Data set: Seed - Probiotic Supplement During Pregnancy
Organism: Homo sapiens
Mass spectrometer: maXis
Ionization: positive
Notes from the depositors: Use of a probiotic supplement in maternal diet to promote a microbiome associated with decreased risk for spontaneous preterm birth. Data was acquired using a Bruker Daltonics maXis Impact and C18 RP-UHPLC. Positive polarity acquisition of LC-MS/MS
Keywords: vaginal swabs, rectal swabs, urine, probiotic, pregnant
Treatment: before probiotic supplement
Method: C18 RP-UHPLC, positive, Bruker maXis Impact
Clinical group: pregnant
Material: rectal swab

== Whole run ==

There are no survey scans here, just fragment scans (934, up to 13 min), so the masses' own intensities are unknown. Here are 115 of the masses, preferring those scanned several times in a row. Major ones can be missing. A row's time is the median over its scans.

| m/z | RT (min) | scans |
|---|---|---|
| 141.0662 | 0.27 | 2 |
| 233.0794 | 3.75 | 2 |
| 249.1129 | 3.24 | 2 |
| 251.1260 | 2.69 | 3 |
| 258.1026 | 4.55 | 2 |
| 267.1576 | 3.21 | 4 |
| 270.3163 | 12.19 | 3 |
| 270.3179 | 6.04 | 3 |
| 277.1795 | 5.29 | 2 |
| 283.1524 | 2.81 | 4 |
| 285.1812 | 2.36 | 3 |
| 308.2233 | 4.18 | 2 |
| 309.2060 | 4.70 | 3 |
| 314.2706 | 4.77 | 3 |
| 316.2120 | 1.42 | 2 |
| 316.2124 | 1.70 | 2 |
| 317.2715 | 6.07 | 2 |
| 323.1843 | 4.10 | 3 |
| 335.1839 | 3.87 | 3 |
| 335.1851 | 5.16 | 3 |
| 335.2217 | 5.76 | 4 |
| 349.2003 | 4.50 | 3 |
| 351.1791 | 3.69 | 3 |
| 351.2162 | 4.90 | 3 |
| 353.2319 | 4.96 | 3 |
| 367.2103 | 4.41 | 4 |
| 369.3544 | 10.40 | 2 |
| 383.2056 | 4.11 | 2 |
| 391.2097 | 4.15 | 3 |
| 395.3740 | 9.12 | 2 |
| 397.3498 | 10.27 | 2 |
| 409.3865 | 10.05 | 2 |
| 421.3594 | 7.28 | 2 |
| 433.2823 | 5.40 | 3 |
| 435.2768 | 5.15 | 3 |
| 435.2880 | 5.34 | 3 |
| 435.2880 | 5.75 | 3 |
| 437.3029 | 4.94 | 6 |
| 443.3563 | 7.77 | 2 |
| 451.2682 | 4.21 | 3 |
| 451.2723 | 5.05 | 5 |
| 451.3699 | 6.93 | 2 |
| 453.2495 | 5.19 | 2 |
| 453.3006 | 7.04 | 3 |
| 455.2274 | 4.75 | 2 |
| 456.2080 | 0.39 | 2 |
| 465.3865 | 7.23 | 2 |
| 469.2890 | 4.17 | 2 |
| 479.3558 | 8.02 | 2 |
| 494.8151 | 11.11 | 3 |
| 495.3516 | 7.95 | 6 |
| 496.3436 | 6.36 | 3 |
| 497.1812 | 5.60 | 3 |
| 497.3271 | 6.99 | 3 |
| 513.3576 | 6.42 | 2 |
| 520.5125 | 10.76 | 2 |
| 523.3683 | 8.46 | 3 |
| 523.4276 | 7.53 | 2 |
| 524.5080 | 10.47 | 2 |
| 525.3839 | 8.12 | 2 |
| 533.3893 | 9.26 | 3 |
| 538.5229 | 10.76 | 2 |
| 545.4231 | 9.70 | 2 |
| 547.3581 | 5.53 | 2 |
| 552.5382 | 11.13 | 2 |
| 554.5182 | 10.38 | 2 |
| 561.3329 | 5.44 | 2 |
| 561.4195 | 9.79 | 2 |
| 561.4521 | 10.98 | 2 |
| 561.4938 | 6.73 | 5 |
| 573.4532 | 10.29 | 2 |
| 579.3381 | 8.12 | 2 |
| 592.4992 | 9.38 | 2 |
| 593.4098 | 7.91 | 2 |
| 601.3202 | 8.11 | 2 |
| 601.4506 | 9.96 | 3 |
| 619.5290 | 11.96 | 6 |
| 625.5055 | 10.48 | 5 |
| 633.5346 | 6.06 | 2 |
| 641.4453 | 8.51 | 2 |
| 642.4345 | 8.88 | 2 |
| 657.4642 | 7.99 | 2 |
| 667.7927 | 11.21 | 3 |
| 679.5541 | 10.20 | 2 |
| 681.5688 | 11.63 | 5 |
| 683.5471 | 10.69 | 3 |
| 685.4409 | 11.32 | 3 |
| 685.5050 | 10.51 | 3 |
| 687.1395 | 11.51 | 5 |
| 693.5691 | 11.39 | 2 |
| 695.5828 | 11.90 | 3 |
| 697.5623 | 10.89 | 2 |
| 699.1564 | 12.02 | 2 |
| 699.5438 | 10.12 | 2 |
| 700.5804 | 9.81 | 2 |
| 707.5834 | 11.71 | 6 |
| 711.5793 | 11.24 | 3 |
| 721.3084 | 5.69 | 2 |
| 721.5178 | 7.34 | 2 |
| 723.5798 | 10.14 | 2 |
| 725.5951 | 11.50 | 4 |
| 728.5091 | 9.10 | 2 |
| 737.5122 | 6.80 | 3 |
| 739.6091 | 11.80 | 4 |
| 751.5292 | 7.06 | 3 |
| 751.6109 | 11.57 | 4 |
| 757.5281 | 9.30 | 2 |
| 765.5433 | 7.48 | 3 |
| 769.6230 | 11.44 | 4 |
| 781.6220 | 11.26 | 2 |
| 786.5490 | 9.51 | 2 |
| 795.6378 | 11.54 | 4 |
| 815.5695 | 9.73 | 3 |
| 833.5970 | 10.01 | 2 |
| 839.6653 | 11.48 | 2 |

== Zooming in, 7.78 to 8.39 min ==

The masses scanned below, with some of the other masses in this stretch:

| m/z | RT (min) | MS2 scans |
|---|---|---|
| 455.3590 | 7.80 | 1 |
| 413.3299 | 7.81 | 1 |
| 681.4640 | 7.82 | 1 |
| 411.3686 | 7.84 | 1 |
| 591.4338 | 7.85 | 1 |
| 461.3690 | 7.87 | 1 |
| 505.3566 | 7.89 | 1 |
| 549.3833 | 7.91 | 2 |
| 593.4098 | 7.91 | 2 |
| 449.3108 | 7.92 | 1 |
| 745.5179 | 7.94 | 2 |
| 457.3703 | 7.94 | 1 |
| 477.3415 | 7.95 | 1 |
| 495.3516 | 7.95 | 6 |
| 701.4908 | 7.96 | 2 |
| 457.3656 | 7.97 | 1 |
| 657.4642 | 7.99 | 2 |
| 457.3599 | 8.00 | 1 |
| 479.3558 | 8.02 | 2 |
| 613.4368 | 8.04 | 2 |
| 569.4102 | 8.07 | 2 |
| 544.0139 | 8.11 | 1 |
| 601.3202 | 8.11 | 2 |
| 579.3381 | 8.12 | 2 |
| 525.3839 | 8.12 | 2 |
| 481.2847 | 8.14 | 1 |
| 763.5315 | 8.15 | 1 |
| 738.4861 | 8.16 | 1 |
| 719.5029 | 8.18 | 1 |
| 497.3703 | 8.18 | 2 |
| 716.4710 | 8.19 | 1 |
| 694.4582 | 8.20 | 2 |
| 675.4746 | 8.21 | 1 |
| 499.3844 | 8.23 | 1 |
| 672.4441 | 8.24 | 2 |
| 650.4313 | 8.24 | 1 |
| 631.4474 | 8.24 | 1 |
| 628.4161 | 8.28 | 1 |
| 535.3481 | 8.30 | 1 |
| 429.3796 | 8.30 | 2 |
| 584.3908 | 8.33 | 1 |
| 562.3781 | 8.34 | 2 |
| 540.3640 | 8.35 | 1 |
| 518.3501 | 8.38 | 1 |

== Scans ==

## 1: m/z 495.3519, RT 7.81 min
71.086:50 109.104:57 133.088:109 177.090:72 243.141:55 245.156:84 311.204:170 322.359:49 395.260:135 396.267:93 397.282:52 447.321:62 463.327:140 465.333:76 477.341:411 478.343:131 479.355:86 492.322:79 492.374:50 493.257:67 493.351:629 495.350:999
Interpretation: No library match. No confident formula. Losses from the precursor: H2O to 477.341, CH4O to 463.327. Low-mass fragments fit 71.086 C5H11+.

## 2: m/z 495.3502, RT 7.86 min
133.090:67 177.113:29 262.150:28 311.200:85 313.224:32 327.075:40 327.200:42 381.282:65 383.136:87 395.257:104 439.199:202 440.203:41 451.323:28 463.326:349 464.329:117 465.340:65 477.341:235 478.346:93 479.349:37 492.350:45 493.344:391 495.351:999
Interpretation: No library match. No confident formula. Losses from the precursor: H2O to 477.341, CH2O to 465.340, CH4O to 463.326.

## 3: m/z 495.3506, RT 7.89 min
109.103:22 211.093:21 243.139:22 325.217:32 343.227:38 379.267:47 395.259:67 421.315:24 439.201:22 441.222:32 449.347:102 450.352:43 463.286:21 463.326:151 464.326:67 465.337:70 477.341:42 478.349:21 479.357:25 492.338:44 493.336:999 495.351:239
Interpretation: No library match. Ranked ion formulas (unconfirmed): C32H47O4+ 0.75; C25H52O7P+ 0.21. If C32H47O4+: fragments: 465.337 C31H45O3+, 463.326 C31H43O3+, 449.347 C31H45O2+. Losses from the precursor: CH4O to 463.326, CH2O2 to 449.347.

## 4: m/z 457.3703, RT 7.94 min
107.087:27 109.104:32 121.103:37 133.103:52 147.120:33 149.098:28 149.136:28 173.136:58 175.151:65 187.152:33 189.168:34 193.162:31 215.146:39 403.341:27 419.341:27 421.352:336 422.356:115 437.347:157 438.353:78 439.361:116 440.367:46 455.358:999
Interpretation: Ion formula probably C30H49O3+. This scan alone may not settle the call.

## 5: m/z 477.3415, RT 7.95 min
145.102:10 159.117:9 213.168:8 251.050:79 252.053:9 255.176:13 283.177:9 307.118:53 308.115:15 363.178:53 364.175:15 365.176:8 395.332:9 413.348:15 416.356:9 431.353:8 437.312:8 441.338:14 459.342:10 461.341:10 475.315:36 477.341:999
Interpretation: Ion formula probably C30H46NaO3+. This ion alone may not settle the call.

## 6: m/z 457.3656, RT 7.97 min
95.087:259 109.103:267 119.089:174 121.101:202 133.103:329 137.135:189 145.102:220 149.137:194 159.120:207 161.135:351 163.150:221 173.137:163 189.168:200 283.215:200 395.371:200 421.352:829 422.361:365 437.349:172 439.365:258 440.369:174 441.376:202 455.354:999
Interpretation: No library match. Ranked ion formulas (unconfirmed): C30H49O3+ 0.15. Low-mass fragments fit 163.150 C12H19+, 137.135 C10H17+, 133.103 C10H13+, 109.103 C8H13+, 95.087 C7H11+.

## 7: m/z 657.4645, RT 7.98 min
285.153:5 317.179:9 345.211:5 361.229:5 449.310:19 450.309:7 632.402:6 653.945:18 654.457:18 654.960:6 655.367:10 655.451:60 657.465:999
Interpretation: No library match. Ranked ion formulas (unconfirmed): C36H65O10+ 0.15.

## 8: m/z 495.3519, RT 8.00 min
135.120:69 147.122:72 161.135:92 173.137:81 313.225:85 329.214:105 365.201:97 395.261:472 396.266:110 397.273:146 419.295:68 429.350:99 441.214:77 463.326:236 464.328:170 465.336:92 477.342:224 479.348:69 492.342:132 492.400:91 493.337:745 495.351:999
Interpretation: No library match. No confident formula. Losses from the precursor: H2O to 477.342, CH4O to 463.326.

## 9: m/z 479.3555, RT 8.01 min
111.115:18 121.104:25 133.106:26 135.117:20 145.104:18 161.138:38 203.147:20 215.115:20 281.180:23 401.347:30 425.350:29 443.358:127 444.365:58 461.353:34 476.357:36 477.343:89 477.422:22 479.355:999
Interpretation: Ion formula probably C30H48NaO3+. This ion alone may not settle the call.

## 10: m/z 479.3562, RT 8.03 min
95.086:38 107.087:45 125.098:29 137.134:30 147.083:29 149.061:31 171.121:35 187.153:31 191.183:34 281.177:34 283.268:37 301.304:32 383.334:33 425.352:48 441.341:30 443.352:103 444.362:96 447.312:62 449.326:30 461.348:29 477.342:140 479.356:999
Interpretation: Ion formula probably C30H48NaO3+. This ion alone may not settle the call.

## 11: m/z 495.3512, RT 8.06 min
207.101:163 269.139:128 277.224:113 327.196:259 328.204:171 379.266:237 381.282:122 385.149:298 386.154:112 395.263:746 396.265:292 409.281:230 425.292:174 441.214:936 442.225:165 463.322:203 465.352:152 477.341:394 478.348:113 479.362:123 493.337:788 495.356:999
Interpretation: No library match. No confident formula. Losses from the precursor: H2O to 477.341.

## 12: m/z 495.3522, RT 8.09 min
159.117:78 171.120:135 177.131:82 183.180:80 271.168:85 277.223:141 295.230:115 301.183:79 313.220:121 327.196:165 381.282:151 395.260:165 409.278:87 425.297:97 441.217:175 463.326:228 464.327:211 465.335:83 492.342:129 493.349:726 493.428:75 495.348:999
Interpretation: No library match. No confident formula. Losses from the precursor: CH4O to 463.326.

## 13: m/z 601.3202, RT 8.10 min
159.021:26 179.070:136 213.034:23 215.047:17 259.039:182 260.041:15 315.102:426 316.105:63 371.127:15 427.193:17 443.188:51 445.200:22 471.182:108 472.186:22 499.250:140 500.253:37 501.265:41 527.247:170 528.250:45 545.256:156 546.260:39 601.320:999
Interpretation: Likely formula C28H51O10P ([M+Na]+, ion C28H51NaO10P+). This scan alone may not settle the call. Estimated probability 0.72.

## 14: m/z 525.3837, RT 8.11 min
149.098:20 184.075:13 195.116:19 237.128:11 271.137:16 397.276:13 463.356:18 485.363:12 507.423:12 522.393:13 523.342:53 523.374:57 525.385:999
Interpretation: The ion is C28H54NaO7+. This scan alone may not settle the call.

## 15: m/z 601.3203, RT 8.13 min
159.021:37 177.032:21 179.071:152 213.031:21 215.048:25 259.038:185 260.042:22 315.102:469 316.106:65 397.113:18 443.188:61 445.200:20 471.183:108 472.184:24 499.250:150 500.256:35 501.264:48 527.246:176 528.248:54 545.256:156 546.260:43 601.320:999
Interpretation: Ion formula probably C28H51NaO10P+. This scan alone may not settle the call. Estimated probability 0.77.

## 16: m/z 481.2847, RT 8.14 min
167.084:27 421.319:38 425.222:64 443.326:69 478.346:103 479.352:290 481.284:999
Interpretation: Ion formula probably C32H37N2O2+. This scan alone may not settle the call.

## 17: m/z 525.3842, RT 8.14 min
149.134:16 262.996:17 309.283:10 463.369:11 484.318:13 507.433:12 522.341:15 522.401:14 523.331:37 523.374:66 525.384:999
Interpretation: Ion formula probably C28H54NaO7+. This scan alone may not settle the call.

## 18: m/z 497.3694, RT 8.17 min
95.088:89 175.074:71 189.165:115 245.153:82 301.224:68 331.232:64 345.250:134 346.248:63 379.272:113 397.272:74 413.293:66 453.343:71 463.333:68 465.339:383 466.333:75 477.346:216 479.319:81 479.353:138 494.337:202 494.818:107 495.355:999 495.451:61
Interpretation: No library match. No confident formula. Low-mass fragments fit 95.088 C7H11+.

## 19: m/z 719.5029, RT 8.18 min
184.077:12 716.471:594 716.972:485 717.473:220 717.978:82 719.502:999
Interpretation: Ion formula probably C36H72NaO12+.

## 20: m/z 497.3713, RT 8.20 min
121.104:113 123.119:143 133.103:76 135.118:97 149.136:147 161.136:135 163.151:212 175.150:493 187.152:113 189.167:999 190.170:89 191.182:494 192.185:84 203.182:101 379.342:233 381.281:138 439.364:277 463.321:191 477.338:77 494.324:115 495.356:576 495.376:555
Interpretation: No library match. No confident formula. Low-mass fragments fit 123.119 C9H15+, 121.104 C9H13+.

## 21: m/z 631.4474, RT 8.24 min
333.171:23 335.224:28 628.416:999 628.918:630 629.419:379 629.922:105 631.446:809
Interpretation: Ion formula probably C32H64NaO10+.

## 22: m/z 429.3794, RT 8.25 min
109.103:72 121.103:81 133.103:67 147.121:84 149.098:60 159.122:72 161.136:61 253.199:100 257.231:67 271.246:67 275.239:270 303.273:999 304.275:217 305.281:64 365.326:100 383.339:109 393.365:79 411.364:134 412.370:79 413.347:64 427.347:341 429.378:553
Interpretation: Fragments: 411.364 C29H47O+, 303.273 C21H35O+, 275.239 C19H31O+. Ion formula probably C29H49O2+. Estimated probability 0.55.

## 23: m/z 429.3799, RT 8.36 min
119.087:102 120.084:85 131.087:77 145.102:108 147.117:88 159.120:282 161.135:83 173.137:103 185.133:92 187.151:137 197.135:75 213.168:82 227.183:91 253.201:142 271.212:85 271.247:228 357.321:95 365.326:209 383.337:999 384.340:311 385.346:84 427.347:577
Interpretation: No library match. No confident formula. Losses from the precursor: C2H6O to 383.337. Low-mass fragments fit 119.087 C9H11+.

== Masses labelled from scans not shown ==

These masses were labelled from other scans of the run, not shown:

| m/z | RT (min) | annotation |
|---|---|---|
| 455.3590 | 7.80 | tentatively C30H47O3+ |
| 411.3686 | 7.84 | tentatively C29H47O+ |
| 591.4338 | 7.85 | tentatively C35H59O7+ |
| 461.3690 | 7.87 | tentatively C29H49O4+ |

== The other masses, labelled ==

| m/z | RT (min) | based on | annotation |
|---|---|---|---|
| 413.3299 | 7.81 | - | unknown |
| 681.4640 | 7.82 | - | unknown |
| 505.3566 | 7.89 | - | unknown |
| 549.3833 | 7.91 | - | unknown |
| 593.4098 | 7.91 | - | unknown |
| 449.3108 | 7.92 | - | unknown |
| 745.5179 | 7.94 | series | probably an ethoxylated polymer, one of a series with steps of C2H4O |
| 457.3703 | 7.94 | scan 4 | tentatively C30H49O3+ |
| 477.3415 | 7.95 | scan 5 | tentatively C30H46NaO3+ |
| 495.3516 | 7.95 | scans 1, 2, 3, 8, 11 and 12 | unknown |
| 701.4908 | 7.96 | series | probably an ethoxylated polymer, one of a series with steps of C2H4O |
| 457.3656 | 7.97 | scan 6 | unknown |
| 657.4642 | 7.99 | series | probably an ethoxylated polymer, one of a series with steps of C2H4O |
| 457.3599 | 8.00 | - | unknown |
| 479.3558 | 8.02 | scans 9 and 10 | tentatively C30H48NaO3+ |
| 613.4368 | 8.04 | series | probably an ethoxylated polymer, one of a series with steps of C2H4O |
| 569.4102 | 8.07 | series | probably an ethoxylated polymer, one of a series with steps of C2H4O |
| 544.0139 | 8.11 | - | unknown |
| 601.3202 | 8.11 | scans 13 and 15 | probably C28H51O10P [M+Na]+ |
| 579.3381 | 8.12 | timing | probably [M+H]+ of the molecule that gives 601.3202 (C28H51O10P) |
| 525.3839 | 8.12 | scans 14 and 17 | probably C28H54NaO7+, in a PEG-type series, so probably a contaminant |
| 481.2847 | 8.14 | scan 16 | tentatively C32H37N2O2+ |
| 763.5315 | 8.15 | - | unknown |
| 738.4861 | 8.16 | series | probably an ethoxylated polymer, one of a series with steps of C2H4O |
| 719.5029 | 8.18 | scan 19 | tentatively C36H72NaO12+ |
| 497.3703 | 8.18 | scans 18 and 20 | unknown |
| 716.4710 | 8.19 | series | probably an ethoxylated polymer, one of a series with steps of C2H4O |
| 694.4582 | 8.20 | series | probably an ethoxylated polymer, one of a series with steps of C2H4O |
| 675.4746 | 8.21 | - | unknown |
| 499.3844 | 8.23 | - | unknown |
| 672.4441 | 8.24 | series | probably an ethoxylated polymer, one of a series with steps of C2H4O |
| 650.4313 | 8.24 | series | probably an ethoxylated polymer, one of a series with steps of C2H4O |
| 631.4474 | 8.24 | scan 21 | tentatively C32H64NaO10+ |
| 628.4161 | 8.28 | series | probably an ethoxylated polymer, one of a series with steps of C2H4O |
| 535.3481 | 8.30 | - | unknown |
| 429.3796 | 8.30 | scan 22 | tentatively C29H49O2+ |
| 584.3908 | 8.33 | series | probably an ethoxylated polymer, one of a series with steps of C2H4O |
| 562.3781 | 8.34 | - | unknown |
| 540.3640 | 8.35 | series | probably an ethoxylated polymer, one of a series with steps of C2H4O |
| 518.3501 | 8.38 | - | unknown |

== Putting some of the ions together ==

- At 8.11 min, 2 masses probably come from one molecule, C28H51O10P: 601.3202 [M+Na]+ and 579.3381 [M+H]+.